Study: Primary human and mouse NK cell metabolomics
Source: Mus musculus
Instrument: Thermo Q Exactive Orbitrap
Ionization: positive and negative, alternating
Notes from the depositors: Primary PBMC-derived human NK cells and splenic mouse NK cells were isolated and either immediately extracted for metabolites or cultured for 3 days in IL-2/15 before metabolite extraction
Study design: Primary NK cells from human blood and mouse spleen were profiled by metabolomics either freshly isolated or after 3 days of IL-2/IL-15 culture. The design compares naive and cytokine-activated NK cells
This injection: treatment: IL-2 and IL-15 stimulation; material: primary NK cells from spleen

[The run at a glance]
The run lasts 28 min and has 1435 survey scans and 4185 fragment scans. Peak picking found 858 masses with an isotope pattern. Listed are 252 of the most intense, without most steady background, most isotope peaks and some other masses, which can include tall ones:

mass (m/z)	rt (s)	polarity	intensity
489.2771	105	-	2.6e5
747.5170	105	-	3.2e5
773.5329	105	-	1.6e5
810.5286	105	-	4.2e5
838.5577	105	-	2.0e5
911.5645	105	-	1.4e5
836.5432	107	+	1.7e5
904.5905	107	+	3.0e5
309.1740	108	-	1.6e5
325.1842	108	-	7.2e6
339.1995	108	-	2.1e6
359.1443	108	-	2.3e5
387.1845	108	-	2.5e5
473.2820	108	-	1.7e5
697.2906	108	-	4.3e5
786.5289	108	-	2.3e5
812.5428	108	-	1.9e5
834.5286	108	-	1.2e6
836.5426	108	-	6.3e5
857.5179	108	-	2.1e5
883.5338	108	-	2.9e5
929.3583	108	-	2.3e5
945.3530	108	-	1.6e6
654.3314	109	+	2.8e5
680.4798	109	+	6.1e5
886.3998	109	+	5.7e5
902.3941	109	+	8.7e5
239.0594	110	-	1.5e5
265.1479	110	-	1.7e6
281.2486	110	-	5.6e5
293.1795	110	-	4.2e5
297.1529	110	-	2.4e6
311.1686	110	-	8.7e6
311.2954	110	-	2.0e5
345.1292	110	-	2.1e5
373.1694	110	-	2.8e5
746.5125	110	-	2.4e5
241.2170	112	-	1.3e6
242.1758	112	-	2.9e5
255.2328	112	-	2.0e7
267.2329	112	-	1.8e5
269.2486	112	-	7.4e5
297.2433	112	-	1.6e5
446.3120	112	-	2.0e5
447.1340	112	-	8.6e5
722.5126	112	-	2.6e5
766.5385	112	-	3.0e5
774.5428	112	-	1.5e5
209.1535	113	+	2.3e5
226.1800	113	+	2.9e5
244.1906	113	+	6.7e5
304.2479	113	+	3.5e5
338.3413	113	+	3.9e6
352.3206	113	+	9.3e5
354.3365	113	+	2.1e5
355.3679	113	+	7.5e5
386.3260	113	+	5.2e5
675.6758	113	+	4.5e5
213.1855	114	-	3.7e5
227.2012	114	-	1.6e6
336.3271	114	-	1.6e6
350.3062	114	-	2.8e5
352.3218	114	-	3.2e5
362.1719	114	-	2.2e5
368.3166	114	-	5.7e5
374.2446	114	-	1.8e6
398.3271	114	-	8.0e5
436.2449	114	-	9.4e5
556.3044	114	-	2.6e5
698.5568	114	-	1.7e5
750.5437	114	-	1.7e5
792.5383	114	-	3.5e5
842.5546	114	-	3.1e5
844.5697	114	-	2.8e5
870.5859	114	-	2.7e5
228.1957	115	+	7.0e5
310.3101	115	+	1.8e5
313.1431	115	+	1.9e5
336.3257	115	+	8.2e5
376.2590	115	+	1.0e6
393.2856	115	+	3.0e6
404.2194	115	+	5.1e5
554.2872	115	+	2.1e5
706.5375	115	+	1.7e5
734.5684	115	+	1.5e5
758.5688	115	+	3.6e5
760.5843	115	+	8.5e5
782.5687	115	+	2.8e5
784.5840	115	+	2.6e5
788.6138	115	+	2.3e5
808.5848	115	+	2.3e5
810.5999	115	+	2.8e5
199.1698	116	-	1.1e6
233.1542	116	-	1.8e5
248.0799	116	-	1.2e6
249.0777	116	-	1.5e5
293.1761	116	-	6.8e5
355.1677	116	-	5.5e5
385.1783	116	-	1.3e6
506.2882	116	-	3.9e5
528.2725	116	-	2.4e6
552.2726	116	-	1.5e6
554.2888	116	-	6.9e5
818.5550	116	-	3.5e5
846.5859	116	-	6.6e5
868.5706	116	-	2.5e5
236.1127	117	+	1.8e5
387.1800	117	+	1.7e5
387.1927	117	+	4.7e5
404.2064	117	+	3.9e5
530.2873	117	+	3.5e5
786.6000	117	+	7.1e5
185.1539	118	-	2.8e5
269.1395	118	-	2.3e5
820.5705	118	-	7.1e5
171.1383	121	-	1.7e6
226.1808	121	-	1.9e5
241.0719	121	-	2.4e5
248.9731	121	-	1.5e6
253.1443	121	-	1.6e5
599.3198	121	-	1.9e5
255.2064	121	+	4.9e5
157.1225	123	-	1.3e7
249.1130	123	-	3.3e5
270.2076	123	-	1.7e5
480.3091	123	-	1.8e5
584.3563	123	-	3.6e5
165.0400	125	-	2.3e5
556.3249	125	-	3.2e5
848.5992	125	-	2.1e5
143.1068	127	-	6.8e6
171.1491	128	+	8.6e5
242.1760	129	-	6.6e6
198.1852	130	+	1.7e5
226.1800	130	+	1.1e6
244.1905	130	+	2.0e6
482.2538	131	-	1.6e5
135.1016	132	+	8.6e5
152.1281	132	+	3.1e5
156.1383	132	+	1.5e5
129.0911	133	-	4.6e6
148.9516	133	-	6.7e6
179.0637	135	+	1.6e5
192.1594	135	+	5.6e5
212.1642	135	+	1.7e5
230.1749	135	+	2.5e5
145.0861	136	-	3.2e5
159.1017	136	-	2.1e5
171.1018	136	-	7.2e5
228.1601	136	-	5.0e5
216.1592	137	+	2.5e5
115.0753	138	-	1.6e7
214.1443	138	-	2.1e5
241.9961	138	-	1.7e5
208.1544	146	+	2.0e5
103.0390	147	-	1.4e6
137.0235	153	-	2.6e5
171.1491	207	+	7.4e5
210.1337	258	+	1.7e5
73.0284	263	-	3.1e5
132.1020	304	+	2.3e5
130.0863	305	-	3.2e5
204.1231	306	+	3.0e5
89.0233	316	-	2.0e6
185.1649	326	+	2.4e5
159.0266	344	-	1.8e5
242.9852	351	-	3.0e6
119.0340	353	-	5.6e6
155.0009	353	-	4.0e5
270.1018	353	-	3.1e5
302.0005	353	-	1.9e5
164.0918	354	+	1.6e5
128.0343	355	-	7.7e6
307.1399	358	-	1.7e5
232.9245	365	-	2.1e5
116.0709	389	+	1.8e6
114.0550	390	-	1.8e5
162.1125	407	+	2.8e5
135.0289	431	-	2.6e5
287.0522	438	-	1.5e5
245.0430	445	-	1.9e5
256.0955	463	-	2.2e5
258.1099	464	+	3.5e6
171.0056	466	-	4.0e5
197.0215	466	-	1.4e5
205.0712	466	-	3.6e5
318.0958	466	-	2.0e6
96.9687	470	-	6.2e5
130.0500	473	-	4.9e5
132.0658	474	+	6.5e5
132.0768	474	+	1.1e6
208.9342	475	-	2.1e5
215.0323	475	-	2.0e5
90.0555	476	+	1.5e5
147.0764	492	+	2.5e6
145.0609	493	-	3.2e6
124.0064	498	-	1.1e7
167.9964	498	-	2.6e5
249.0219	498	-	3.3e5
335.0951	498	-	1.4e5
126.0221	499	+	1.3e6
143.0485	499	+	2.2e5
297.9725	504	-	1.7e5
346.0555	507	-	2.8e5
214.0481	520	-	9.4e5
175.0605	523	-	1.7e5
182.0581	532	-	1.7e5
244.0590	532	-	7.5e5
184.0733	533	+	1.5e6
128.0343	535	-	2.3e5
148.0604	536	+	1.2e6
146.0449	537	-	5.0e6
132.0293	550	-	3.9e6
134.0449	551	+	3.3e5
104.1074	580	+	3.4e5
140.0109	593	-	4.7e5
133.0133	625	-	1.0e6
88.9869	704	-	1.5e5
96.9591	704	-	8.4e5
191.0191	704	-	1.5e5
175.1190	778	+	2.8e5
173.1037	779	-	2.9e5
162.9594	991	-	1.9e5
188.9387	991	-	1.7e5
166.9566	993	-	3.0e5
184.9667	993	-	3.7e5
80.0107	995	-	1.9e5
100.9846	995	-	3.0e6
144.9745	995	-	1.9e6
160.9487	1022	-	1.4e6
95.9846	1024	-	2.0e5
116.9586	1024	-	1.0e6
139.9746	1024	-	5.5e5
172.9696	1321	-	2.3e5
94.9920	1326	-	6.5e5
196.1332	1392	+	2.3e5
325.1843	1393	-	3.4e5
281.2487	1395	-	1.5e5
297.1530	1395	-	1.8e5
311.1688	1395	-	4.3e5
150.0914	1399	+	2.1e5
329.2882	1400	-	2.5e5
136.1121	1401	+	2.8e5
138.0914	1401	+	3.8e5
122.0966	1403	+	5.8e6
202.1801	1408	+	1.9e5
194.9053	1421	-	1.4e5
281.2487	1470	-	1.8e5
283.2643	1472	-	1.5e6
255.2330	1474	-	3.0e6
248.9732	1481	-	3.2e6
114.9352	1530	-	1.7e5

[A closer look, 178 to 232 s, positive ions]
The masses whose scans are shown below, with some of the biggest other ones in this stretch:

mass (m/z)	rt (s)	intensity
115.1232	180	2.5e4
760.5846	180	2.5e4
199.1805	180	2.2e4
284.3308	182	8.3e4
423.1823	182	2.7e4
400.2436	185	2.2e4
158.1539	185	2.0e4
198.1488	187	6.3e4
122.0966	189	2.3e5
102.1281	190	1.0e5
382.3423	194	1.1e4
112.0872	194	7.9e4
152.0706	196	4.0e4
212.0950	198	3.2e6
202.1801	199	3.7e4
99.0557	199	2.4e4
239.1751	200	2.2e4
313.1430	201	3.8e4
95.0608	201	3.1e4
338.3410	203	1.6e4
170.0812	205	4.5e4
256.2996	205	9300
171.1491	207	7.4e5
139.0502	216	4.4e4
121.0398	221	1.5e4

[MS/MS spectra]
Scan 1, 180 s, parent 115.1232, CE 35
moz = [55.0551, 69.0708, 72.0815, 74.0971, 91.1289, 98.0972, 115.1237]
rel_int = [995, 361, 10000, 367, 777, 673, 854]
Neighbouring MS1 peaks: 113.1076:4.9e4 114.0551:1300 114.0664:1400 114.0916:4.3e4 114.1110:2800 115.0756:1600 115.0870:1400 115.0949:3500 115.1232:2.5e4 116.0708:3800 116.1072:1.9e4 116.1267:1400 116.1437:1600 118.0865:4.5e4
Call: C6H15N2+; most likely C6H14N2 as [M+H]+. No structure assigned. (p = 0.73).
Assigned peaks:
  m/z 115.1237 C6H15N2+ precursor
  m/z 98.0972 C6H12N+
  m/z 72.0815 C4H10N+
  m/z 55.0551 C4H7+

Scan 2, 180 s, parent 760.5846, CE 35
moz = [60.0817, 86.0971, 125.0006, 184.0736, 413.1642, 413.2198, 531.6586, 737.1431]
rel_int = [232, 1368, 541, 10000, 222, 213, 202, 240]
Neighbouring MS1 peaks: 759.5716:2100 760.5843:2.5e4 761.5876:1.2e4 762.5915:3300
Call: phosphatidylcholine; PC 34:1; C42H82NO8P; [M+H]+.
Assigned peaks:
  m/z 184.0736 C5H15NO4P+
  m/z 125.0006 C2H6O4P+
  m/z 86.0971 C5H12N+

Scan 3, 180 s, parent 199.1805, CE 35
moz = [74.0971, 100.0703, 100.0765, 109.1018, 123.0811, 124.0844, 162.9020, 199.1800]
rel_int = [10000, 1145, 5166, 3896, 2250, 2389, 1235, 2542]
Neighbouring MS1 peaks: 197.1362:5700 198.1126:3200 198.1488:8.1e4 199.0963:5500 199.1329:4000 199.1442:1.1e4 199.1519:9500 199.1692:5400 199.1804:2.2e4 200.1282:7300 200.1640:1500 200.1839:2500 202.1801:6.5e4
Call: C11H23N2O+; most likely C11H22N2O as [M+H]+. No structure assigned. (p = 0.89) Class: Organic carbonic acids and derivatives. The spectrum may be mixed.
Assigned peaks:
  m/z 199.1800 C11H23N2O+ precursor
  m/z 109.1018 C8H13+
  m/z 100.0765 C5H10NO+
  m/z 74.0971 C4H12N+
Ranked candidates for C11H22N2O [M+H]+:
  3-cyclohexyl-1,1-diethylurea, CCN(CC)C(=O)NC1CCCCC1: 0.42
  3-(cyclopentylmethyl)-1,1-diethylurea, CCN(CC)C(=O)NCC1CCCC1: 0.06
  other: 0.52

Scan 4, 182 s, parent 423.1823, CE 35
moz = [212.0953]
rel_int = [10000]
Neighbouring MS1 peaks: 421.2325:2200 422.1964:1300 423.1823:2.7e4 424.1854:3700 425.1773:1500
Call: Tentative composition C14H35N2O8S2+. This ion alone may not settle the call. (p = 0.89).
Assigned peaks:
  m/z 212.0953 C7H18NO4S+

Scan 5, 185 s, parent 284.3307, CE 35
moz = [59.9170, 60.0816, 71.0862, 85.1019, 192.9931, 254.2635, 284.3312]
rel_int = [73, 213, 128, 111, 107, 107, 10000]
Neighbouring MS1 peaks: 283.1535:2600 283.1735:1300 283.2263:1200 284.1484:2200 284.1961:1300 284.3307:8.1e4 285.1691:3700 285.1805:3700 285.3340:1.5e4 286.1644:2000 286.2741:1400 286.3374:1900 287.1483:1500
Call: The ion is C19H42N+. (p = 1.00). Class: Organonitrogen compounds.
Assigned peaks:
  m/z 284.3312 C19H42N+ precursor
  m/z 85.1019 C6H13+
  m/z 71.0862 C5H11+
  m/z 60.0816 C3H10N+

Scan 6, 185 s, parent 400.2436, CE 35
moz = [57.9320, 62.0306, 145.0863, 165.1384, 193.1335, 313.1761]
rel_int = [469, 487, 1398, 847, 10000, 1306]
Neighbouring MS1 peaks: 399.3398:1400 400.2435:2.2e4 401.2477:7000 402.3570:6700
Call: Candidate ion formulas, none certain: C19H34N3O6+ 0.22.

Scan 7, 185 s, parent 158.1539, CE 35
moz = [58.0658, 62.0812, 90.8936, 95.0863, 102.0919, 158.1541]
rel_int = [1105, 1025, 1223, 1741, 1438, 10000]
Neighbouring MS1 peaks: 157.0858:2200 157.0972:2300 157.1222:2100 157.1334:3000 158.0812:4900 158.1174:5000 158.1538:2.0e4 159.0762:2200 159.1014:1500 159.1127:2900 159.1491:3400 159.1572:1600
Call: The ion is C9H20NO+. (p = 0.93).
Assigned peaks:
  m/z 158.1541 C9H20NO+ precursor
  m/z 102.0919 C5H12NO+
  m/z 95.0863 C7H11+
  m/z 58.0658 C3H8N+

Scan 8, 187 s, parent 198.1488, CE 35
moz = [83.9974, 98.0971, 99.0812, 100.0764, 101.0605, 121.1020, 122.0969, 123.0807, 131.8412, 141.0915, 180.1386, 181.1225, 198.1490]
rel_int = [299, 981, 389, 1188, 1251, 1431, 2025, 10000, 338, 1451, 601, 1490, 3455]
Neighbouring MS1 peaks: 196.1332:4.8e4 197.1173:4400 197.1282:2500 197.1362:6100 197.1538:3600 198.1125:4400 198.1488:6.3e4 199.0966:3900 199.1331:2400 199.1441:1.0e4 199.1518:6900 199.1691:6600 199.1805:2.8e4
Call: The ion is C11H20NO2+. (p = 1.00).
Assigned peaks:
  m/z 198.1490 C11H20NO2+ precursor
  m/z 181.1225 C11H17O2+
  m/z 180.1386 C11H18NO+
  m/z 141.0915 C8H13O2+
  m/z 123.0807 C8H11O+
  m/z 122.0969 C8H12N+
  m/z 121.1020 C9H13+
  m/z 101.0605 C5H9O2+
  m/z 100.0764 C5H10NO+
  m/z 98.0971 C6H12N+

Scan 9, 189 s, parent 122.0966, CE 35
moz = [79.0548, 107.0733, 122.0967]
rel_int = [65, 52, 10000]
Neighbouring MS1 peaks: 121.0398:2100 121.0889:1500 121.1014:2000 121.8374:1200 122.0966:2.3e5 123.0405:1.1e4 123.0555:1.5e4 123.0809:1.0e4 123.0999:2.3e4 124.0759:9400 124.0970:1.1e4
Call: C8H12N+; most likely C8H11N as [M+H]+. No structure assigned. (p = 0.92). Class: Pyridines and derivatives. This scan alone may not settle the call.
Assigned peaks:
  m/z 122.0967 C8H12N+ precursor
  m/z 79.0548 C6H7+
Ranked candidates for C8H11N [M+H]+:
  2,4,6-Trimethylpyridine, Cc1cc(C)nc(C)c1: 0.35
  2,3,6-trimethylpyridine, Cc1ccc(C)c(C)n1: 0.04
  other: 0.61

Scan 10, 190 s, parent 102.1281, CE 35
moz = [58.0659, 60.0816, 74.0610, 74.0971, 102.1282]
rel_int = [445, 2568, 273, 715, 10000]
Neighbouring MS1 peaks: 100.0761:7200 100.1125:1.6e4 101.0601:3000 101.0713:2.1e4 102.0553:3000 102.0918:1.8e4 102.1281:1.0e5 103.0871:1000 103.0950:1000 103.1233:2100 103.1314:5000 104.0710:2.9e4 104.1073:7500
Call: The ion is C6H16N+. (p = 1.00). Class: Organonitrogen compounds.
Assigned peaks:
  m/z 102.1282 C6H16N+ precursor
  m/z 74.0971 C4H12N+
  m/z 60.0816 C3H10N+
  m/z 58.0659 C3H8N+

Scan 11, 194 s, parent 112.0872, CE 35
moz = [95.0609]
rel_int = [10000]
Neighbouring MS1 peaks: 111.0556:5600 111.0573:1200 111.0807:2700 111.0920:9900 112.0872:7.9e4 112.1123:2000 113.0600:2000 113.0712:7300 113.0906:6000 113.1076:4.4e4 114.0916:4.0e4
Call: Histamine, NCCc1c[nH]cn1 or a close isomer (C5H9N3, [M+H]+). (p = 0.93). Class: Organonitrogen compounds.
Assigned peaks:
  m/z 95.0609 C5H7N2+
Ranked candidates for C5H9N3 [M+H]+:
  Histamine, NCCc1c[nH]cn1: 0.48
  other: 0.52

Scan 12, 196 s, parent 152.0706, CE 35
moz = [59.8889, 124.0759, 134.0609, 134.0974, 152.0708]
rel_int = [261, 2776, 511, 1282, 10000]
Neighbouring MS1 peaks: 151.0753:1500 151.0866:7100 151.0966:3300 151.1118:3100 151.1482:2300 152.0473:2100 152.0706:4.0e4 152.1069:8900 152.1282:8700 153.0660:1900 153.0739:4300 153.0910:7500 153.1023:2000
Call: The ion is C8H10NO2+. (p = 0.98).
Assigned peaks:
  m/z 152.0708 C8H10NO2+ precursor
  m/z 134.0609 C8H8NO+
  m/z 124.0759 C7H10NO+
Ranked candidates for C8H9NO2 [M+H]+:
  4,5-dihydro-2H-isoindole-1,3-diol, Oc1[nH]c(O)c2c1C=CCC2: 0.08
  4,6-dimethyl-2-oxo-3H-pyridine-3-carbaldehyde, CC1=CC(C)=NC(=O)C1C=O: 0.04
  2-methyl-6H-cyclopenta[c]pyrrole-1,3-diol, Cn1c(O)c2c(c1O)CC=C2: 0.04
  (2,4-dimethyl-3-pyridinyl) formate, Cc1ccnc(C)c1OC=O: 0.03
  other: 0.81

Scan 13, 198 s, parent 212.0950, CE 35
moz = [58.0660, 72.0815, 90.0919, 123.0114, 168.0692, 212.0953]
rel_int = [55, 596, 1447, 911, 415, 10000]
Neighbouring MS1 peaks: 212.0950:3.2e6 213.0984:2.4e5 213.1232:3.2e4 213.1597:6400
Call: The ion is C7H18NO4S+. (p = 1.00). Class: Organic sulfonic acids and derivatives.
Assigned peaks:
  m/z 212.0953 C7H18NO4S+ precursor
  m/z 168.0692 C5H14NO3S+
  m/z 123.0114 C3H7O3S+
  m/z 90.0919 C4H12NO+
  m/z 72.0815 C4H10N+

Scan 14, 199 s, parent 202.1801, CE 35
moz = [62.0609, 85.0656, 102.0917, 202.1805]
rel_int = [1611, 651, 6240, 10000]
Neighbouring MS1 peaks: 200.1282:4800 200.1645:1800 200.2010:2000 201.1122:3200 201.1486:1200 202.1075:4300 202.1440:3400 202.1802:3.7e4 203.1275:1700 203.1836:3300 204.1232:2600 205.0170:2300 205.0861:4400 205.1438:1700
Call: [M+H]+ of C11H23NO2, probably 4-Hydroxy-1-(2-hydroxyethyl)-2,2,6,6-tetramethylpiperidine, CC1(C)CC(O)CC(C)(C)N1CCO. (p = 0.78). Class: Piperidines.
Assigned peaks:
  m/z 202.1805 C11H24NO2+ precursor
  m/z 102.0917 C5H12NO+
  m/z 85.0656 C5H9O+
  m/z 62.0609 C2H8NO+
Ranked candidates for C11H23NO2 [M+H]+:
  4-Hydroxy-1-(2-hydroxyethyl)-2,2,6,6-tetramethylpiperidine, CC1(C)CC(O)CC(C)(C)N1CCO: 0.78
  1-(2-hydroxyethyl)-2,2,5,6-tetramethylpiperidin-4-ol, CC1C(O)CC(C)(C)N(CCO)C1C: 0.04
  1-(2-hydroxyethyl)-2,2,5,5-tetramethylpiperidin-4-ol, CC1(C)CN(CCO)C(C)(C)CC1O: 0.04
  other: 0.14

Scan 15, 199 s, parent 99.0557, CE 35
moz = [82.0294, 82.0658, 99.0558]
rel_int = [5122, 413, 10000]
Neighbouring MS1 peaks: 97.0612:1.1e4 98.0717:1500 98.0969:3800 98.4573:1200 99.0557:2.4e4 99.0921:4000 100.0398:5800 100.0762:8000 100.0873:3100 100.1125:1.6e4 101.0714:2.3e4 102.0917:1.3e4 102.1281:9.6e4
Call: C4H7N2O+; most likely C4H6N2O as [M+H]+. No structure assigned. (p = 0.87).
Assigned peaks:
  m/z 99.0558 C4H7N2O+ precursor
  m/z 82.0294 C4H4NO+

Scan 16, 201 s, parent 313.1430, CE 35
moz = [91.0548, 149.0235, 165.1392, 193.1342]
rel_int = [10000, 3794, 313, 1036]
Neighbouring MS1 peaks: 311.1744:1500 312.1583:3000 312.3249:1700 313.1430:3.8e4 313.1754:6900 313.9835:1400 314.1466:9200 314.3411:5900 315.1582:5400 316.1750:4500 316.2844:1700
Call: [M+H]+ of C19H20O4; probably Benzyl butyl phthalate, CCCCOC(=O)c1ccccc1C(=O)OCc1ccccc1 or a near isomer. (p = 0.86). Class: Benzene and substituted derivatives.
Assigned peaks:
  m/z 149.0235 C8H5O3+
  m/z 91.0548 C7H7+

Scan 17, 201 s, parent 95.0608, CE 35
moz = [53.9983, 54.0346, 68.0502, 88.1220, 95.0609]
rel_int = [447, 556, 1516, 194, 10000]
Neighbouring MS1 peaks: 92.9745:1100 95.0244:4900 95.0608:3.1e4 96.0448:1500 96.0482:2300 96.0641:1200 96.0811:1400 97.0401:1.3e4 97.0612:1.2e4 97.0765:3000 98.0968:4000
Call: The ion is C5H7N2+. (p = 0.93).
Assigned peaks:
  m/z 95.0609 C5H7N2+ precursor
  m/z 68.0502 C4H6N+
  m/z 54.0346 C3H4N+

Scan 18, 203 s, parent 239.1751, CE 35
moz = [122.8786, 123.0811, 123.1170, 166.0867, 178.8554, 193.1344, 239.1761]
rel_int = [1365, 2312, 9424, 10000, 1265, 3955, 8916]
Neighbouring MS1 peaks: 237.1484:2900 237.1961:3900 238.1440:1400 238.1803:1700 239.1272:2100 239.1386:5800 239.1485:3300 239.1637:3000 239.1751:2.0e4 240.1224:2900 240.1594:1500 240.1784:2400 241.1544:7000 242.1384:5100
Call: Candidate ion formulas, none certain: C13H23N2O2+ 0.70. The first would be C13H22N2O2 as [M+H]+. Assuming C13H23N2O2+: fragments: 193.1344 C11H17N2O+, 166.0867 C9H12NO2+, 123.1170 C9H15+, 123.0811 C8H11O+. Neutral losses: C2H6O to 193.1344.

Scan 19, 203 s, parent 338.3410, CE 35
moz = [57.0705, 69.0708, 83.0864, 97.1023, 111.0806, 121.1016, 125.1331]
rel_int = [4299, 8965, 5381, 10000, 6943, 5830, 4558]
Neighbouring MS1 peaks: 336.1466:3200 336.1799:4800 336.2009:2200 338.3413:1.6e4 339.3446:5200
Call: The ion is C22H44NO+. (p = 1.00).
Assigned peaks:
  m/z 125.1331 C9H17+
  m/z 121.1016 C9H13+
  m/z 111.0806 C7H11O+
  m/z 97.1023 C7H13+
  m/z 83.0864 C6H11+
  m/z 69.0708 C5H9+
  m/z 57.0705 C4H9+

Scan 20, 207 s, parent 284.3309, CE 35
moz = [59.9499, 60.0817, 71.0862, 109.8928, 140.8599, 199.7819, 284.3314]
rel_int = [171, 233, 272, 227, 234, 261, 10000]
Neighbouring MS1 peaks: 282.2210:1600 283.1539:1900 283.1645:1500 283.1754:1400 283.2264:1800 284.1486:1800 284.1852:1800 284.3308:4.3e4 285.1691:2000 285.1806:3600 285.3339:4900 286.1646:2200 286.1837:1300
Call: [M]+ of C19H42N; a weak lead is cetrimonium, CCCCCCCCCCCCCCCC[N+](C)(C)C or something close to it.

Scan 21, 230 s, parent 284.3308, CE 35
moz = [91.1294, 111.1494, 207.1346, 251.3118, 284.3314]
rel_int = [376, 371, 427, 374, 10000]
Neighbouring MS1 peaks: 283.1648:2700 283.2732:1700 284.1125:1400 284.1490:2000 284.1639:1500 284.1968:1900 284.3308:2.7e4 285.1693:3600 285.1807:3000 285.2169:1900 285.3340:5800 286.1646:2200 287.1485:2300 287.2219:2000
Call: Tentative composition C19H42N+.

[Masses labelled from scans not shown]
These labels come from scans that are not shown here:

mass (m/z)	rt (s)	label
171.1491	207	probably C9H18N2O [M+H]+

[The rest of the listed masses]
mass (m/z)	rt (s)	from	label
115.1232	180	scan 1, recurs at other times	probably C6H14N2 [M+H]+ (perhaps background, or a peak's tail)
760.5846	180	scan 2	PC 34:1, C42H82NO8P [M+H]+
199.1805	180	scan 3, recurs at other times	probably C11H22N2O [M+H]+ (the spectrum may be mixed) (perhaps background, or a peak's tail)
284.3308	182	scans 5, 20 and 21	tentatively cetrimonium or an isomer, C19H42N [M]+, usually a lab contaminant
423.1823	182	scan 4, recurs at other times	tentatively C14H35N2O8S2+ (perhaps background, or a peak's tail)
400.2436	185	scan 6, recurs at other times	unknown (perhaps background, or a peak's tail)
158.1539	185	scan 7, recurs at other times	C9H20NO+ (perhaps background, or a peak's tail)
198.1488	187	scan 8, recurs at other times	C11H20NO2+ (perhaps background, or a peak's tail)
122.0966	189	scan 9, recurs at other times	probably C8H11N [M+H]+ (perhaps background, or a peak's tail)
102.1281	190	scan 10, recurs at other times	C6H16N+ (perhaps background, or a peak's tail)
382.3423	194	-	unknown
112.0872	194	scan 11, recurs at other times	Histamine or an isomer, C5H9N3 [M+H]+ (perhaps background, or a peak's tail)
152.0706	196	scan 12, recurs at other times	C8H10NO2+ (perhaps background, or a peak's tail)
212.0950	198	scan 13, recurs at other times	C7H18NO4S+ (perhaps background, or a peak's tail)
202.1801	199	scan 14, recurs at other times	likely 4-Hydroxy-1-(2-hydroxyethyl)-2,2,6,6-tetramethylpiperidine, C11H23NO2 [M+H]+, usually a lab contaminant (perhaps background, or a peak's tail)
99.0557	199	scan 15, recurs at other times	probably C4H6N2O [M+H]+ (perhaps background, or a peak's tail)
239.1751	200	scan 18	unknown
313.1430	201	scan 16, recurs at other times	likely Benzyl butyl phthalate or an isomer, C19H20O4 [M+H]+, usually a lab contaminant (perhaps background, or a peak's tail)
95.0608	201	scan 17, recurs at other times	C5H7N2+ (perhaps background, or a peak's tail)
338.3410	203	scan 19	C22H44NO+
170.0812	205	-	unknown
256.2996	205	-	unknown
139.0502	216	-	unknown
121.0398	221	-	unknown